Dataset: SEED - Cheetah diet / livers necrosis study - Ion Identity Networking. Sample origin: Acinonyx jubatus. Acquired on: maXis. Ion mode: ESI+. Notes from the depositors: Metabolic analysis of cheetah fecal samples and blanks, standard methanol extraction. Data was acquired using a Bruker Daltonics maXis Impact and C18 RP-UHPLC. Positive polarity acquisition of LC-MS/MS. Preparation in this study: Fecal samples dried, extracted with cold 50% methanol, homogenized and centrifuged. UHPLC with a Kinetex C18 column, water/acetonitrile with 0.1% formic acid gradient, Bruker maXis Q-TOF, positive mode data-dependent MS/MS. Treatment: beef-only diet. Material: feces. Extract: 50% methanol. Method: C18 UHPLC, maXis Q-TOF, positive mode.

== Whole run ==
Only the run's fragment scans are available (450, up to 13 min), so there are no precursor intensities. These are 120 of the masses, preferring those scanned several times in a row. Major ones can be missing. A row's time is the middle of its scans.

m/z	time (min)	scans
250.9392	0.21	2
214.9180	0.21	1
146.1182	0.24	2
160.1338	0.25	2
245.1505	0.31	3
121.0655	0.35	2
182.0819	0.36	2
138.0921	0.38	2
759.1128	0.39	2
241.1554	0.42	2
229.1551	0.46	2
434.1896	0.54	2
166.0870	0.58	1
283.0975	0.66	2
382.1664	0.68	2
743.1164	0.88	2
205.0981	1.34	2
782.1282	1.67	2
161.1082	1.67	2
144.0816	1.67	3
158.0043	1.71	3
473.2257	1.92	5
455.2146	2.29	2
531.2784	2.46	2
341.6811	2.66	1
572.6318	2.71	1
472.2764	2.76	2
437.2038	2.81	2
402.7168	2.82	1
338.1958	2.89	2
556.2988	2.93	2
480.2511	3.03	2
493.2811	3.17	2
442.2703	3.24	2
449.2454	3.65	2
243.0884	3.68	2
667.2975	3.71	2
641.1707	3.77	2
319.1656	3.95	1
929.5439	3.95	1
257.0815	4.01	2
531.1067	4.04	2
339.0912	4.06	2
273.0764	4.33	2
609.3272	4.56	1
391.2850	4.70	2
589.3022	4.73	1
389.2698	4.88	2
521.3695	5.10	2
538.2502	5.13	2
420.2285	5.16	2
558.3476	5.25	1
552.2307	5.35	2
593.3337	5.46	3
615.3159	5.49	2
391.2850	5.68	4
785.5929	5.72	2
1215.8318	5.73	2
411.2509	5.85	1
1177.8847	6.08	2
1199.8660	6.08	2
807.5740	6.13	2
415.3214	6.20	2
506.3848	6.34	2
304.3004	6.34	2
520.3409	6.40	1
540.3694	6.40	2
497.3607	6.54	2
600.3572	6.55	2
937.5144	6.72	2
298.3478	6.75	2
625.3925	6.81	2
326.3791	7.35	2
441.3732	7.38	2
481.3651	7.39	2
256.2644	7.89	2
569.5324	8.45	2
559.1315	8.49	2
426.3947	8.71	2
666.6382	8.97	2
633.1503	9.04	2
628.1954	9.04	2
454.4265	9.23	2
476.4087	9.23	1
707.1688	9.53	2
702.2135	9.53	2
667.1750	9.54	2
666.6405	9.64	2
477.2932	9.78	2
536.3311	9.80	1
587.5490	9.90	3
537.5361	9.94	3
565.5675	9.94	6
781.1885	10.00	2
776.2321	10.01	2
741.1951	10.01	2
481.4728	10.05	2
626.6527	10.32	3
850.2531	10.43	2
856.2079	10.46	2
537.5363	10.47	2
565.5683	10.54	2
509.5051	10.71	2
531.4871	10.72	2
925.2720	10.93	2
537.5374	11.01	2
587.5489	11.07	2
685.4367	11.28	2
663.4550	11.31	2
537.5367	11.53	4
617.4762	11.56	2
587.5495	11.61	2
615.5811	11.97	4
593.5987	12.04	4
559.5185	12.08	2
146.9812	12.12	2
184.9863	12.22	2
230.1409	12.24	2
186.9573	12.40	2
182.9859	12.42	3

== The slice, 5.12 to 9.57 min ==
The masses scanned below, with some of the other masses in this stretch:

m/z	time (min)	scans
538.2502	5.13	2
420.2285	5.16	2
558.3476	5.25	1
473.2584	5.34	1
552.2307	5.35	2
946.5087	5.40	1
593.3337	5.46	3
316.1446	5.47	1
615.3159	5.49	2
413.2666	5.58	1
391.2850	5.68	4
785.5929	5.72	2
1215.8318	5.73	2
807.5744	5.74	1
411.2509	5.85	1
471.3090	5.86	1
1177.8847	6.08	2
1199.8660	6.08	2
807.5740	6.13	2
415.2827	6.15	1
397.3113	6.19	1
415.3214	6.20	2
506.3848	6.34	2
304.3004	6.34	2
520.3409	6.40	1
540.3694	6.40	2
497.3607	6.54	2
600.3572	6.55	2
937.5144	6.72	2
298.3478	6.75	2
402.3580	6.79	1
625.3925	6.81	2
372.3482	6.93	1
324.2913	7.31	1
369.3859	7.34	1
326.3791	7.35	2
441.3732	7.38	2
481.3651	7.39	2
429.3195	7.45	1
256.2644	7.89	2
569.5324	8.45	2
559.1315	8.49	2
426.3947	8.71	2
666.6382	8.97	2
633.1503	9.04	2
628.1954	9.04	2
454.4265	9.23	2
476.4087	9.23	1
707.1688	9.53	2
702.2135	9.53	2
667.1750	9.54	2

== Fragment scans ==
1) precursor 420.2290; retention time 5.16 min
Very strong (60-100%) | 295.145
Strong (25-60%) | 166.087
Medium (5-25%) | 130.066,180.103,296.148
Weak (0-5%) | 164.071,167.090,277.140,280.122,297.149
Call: Best ion formula, uncertain: C25H30N3O3+.
Annotated peaks: 295.145 = C18H19N2O2+; 180.103 = C10H14NO2+; 166.087 = C9H12NO2+; 130.066 = C9H8N+

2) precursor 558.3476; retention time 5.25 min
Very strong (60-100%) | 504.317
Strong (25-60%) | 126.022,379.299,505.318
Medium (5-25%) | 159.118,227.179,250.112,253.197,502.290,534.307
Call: [M+H]+ of C29H51NO7S; a weak lead is CC(CCCC(C)C1CCC2C3C(O)CC4CC(O)CCC4(C)C3CC(O)C12C)C(=O)NCCS(=O)(=O)O or something close to it. Likely class: Steroids and steroid derivatives.
Chance of each structure for C29H51NO7S [M+H]+: 27% CC(CCCC(C)C1CCC2C3C(O)CC4CC(O)CCC4(C)C3CC(O)C12C)C(=O)NCCS(=O)(=O)O; 6% CC(CCCC(C)C1C(O)CC2C3C(O)CC4CC(O)CCC4(C)C3CCC21C)C(=O)NCCS(=O)(=O)O (in silico); 5% CC(CCCC(C)C1CCC2C3C(O)CC4CC(O)CC(O)C4(C)C3CCC12C)C(=O)NCCS(=O)(=O)O; 62% something else
Annotated peaks: 504.317 = C29H46NO4S+ (loss of 3 H2O); 253.197 = C19H25+; 250.112 = C10H20NO4S+; 159.118 = C12H15+; 126.022 = C2H8NO3S+

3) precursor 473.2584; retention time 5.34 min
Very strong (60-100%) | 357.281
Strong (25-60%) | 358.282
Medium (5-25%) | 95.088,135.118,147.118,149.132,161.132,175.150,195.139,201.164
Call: Composition C24H41O7S+; not identified further.

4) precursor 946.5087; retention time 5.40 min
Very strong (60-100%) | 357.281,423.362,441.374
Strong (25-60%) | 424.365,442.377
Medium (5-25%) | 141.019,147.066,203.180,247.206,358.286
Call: Fragments with one fitting formula: 141.019 C6H5O4+.

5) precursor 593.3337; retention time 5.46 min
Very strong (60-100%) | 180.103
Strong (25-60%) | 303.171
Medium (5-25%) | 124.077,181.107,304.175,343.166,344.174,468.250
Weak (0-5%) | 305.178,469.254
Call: [M+H]+ of C33H44N4O6; best candidate, uncertain: Urobilinogen, CCC1=C(C)C(Cc2[nH]c(Cc3[nH]c(CC4NC(=O)C(C)=C4CC)c(C)c3CCC(=O)O)c(CCC(=O)O)c2C)NC1=O. Likely class: Tetrapyrroles and derivatives.
Chance of each structure for C33H44N4O6 [M+H]+: 69% Urobilinogen, CCC1=C(C)C(Cc2[nH]c(Cc3[nH]c(CC4NC(=O)C(C)=C4CC)c(C)c3CCC(=O)O)c(CCC(=O)O)c2C)NC1=O; 6% CCC1=C(C)C(Cc2[nH]c(Cc3[nH]c(CC4NC(=O)C(CC)=C4C)c(C)c3CCC(=O)O)c(CCC(=O)O)c2C)NC1=O; 25% something else
Annotated peaks: 468.250 = C26H34N3O5+; 343.166 = C19H23N2O4+; 303.171 = C17H23N2O3+; 180.103 = C10H14NO2+; 124.077 = C7H10NO+

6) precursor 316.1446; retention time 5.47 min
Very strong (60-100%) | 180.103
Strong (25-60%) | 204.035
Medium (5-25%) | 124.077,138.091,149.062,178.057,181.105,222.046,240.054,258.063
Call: Reads as calcium adduct ion (CaC13H26NO5+).

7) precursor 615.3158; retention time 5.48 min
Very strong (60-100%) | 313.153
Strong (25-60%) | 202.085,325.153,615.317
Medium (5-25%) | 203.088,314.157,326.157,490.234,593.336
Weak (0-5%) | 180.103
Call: Comes out with scan 5, and the two masses fit one molecule, C33H44N4O6, as [M+H]+ there and [M+Na]+ here. [M+Na]+ of C33H44N4O6, probably Urobilinogen, CCC1=C(C)C(Cc2[nH]c(Cc3[nH]c(CC4NC(=O)C(C)=C4CC)c(C)c3CCC(=O)O)c(CCC(=O)O)c2C)NC1=O.
Chance of each structure for C33H44N4O6 [M+Na]+: 71% Urobilinogen, CCC1=C(C)C(Cc2[nH]c(Cc3[nH]c(CC4NC(=O)C(C)=C4CC)c(C)c3CCC(=O)O)c(CCC(=O)O)c2C)NC1=O; 8% CCC1=C(C)C(Cc2[nH]c(Cc3[nH]c(CC4NC(=O)C(CC)=C4C)c(C)c3CCC(=O)O)c(CCC(=O)O)c2C)NC1=O; 21% something else
Annotated peaks: 615.317 = C33H44N4NaO6+ precursor; 202.085 = C10H13NNaO2+; 180.103 = C10H14NO2+

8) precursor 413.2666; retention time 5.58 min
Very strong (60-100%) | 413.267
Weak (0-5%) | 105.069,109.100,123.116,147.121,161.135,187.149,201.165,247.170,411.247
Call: Best ion formula, uncertain: C24H38NaO4+.
Chance of each structure for C24H38O4 [M+Na]+: 32% Apocholic acid, CC(CCC(=O)O)C1CCC2=C3CCC4CC(O)CCC4(C)C3CC(O)C21C; 3% 3alpha,7alpha-Dihydroxy-5beta-chol-16-en-24-oic Acid, CC(CCC(=O)O)C1=CCC2C3C(O)CC4CC(O)CCC4(C)C3CCC12C; 65% something else
Annotated peaks: 413.267 = C24H38NaO4+ precursor; 247.170 = C16H23O2+; 201.165 = C15H21+; 187.149 = C14H19+

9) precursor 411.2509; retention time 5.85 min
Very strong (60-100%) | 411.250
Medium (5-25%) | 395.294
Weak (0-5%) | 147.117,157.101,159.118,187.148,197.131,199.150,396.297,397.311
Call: Best ion formula, uncertain: C24H36NaO4+.
Chance of each structure for C24H36O4 [M+Na]+: 8% C=CC1(C)CCC2C(=CCC3C(C)(COC(C)=O)CC(OC(C)=O)CC23C)C1; 5% CC12CCC(=O)CC1(O)C1CC1C1C2CCC2(C)C1C1CC1C2(O)CCCO; 87% something else
Annotated peaks: 411.250 = C24H36NaO4+ precursor; 199.150 = C15H19+; 187.148 = C14H19+; 159.118 = C12H15+; 157.101 = C12H13+; 147.117 = C11H15+

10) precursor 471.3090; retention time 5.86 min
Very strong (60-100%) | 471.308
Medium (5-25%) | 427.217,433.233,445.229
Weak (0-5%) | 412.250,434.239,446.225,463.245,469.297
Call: Best ion formula, uncertain: C27H44NaO5+. Another ion of the same compound would help confirm this.

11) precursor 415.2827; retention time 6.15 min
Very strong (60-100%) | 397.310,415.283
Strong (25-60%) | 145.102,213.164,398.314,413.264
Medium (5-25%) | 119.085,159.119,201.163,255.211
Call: Composition C24H40NaO4+; not identified further.

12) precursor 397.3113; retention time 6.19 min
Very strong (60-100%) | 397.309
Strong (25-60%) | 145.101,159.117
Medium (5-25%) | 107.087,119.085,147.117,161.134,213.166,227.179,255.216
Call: Fragments with one fitting formula: 159.117 C12H15+, 147.117 C11H15+, 119.085 C9H11+.

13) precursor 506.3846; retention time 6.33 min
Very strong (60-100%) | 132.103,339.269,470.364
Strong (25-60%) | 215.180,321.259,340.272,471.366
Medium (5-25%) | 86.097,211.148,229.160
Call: [M+H]+ of C30H51NO5; probably leucinodeoxycholic acid, CC(C)CC(NC(=O)CCC(C)C1CCC2C3CCC4CC(O)CCC4(C)C3CC(O)C12C)C(=O)O or a near isomer.
Annotated peaks: 470.364 = C30H48NO3+ (loss of 2 H2O); 229.160 = C16H21O+; 215.180 = C16H23+; 211.148 = C16H19+; 132.103 = C6H14NO2+; 86.097 = C5H12N+

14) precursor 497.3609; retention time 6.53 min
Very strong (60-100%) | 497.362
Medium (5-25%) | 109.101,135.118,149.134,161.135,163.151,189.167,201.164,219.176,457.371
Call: Best ion formula, uncertain: C32H49O4+. A better scan would help confirm this.

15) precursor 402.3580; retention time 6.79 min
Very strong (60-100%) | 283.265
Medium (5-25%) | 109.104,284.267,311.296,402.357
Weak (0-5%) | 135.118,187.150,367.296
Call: [M]+ of C23H48NO4; a weak lead is 2-hexadecanoyloxyethyl-bis(2-hydroxyethyl)-methylazanium, CCCCCCCCCCCCCCCC(=O)OCC[N+](C)(CCO)CCO or something close to it.
Annotated peaks: 402.357 = C23H48NO4+ precursor; 311.296 = C20H39O2+ (loss of C3H9NO2); 283.265 = C18H35O2+

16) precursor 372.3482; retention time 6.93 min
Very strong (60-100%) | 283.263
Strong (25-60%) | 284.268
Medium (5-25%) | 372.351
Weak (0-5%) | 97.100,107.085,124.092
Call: [M]+ of C22H46NO3; probably 2-hexadecanoyloxyethyl-(2-hydroxyethyl)-dimethylazanium, CCCCCCCCCCCCCCCC(=O)OCC[N+](C)(C)CCO or a near isomer.
Annotated peaks: 372.351 = C22H46NO3+ precursor; 283.263 = C18H35O2+ (loss of C4H11NO)

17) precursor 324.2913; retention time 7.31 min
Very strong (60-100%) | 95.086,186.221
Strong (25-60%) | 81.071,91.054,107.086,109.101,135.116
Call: Composition C20H38NO2+; not identified further.
Annotated peaks: 109.101 = C8H13+; 107.086 = C8H11+; 95.086 = C7H11+; 91.054 = C7H7+

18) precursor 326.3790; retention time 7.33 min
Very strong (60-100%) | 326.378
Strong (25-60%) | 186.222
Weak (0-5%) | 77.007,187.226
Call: [M]+ of C22H48N; probably Didecyl-dimethylammonium, CCCCCCCCCC[N+](C)(C)CCCCCCCCCC or a near isomer.
Annotated peaks: 326.378 = C22H48N+ precursor; 186.222 = C12H28N+

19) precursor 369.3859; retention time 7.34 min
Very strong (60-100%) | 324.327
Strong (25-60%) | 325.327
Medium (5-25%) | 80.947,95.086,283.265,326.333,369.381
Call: [M+H]+ of C23H48N2O; probably Stearamidopropyl dimethylamine, CCCCCCCCCCCCCCCCCC(=O)NCCCN(C)C or a near isomer.
Annotated peaks: 324.327 = C21H42NO+ (loss of C2H7N); 95.086 = C7H11+

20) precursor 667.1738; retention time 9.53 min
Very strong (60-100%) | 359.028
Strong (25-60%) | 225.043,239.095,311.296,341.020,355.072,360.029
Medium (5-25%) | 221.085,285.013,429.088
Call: Likely siloxane background ion.

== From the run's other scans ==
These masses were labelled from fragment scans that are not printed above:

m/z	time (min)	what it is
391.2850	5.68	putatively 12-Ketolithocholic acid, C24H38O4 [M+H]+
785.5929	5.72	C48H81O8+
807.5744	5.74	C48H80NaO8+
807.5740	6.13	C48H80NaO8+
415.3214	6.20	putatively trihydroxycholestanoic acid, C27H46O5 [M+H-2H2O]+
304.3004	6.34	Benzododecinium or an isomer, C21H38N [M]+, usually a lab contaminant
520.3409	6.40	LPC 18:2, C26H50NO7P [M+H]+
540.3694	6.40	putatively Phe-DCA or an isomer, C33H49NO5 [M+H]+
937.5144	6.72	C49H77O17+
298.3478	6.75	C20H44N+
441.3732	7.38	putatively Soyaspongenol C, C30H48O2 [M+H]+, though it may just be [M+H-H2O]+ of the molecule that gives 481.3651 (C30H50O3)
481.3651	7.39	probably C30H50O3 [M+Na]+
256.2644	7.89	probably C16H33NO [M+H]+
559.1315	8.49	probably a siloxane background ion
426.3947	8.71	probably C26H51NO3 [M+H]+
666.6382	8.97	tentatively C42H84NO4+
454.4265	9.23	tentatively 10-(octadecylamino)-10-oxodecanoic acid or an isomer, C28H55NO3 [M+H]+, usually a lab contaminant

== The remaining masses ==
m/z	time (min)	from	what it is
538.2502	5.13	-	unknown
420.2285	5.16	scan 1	tentatively C25H30N3O3+
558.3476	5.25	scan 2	tentatively CC(CCCC(C)C1CCC2C3C(O)CC4CC(O)CCC4(C)C3CC(O)C12C)C(=O)NCCS(=O)(=O)O or an isomer, C29H51NO7S [M+H]+
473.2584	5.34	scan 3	probably C24H41O7S+
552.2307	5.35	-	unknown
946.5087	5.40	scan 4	unknown
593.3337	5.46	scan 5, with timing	probably [M+H]+ of the molecule that gives 615.3159 (likely Urobilinogen)
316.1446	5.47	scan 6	probably a calcium adduct ion
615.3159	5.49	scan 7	likely Urobilinogen, C33H44N4O6 [M+Na]+
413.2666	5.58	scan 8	tentatively C24H38NaO4+
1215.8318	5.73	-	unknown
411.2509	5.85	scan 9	tentatively C24H36NaO4+
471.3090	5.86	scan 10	tentatively C27H44NaO5+
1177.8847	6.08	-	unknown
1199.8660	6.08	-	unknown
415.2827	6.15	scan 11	probably C24H40NaO4+
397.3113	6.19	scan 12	unknown
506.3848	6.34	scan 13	likely leucinodeoxycholic acid or an isomer, C30H51NO5 [M+H]+
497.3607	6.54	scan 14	tentatively C32H49O4+
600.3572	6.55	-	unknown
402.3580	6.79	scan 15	tentatively 2-hexadecanoyloxyethyl-bis(2-hydroxyethyl)-methylazanium or an isomer, C23H48NO4 [M]+, usually a lab contaminant
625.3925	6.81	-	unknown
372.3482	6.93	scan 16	likely 2-hexadecanoyloxyethyl-(2-hydroxyethyl)-dimethylazanium or an isomer, C22H46NO3 [M]+
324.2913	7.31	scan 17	C20H38NO2+
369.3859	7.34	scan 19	likely Stearamidopropyl dimethylamine or an isomer, C23H48N2O [M+H]+, usually a lab contaminant
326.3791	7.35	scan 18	likely Didecyl-dimethylammonium or an isomer, C22H48N [M]+, usually a lab contaminant
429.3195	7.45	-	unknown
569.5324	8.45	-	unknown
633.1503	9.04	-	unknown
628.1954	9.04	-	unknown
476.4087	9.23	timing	probably [M+Na]+ of the molecule that gives 454.4265 (tentatively 10-(octadecylamino)-10-oxodecanoic acid or an isomer), usually a lab contaminant
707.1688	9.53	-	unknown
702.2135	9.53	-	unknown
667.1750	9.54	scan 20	probably a siloxane background ion

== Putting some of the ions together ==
- At 5.49 min, 2 masses probably come from one molecule, likely Urobilinogen (C33H44N4O6): 615.3159 [M+Na]+ and 593.3337 [M+H]+.
- At 9.23 min, 2 masses probably come from one molecule, tentatively 10-(octadecylamino)-10-oxodecanoic acid or an isomer (C28H55NO3), usually a lab contaminant: 454.4265 [M+H]+ and 476.4087 [M+Na]+.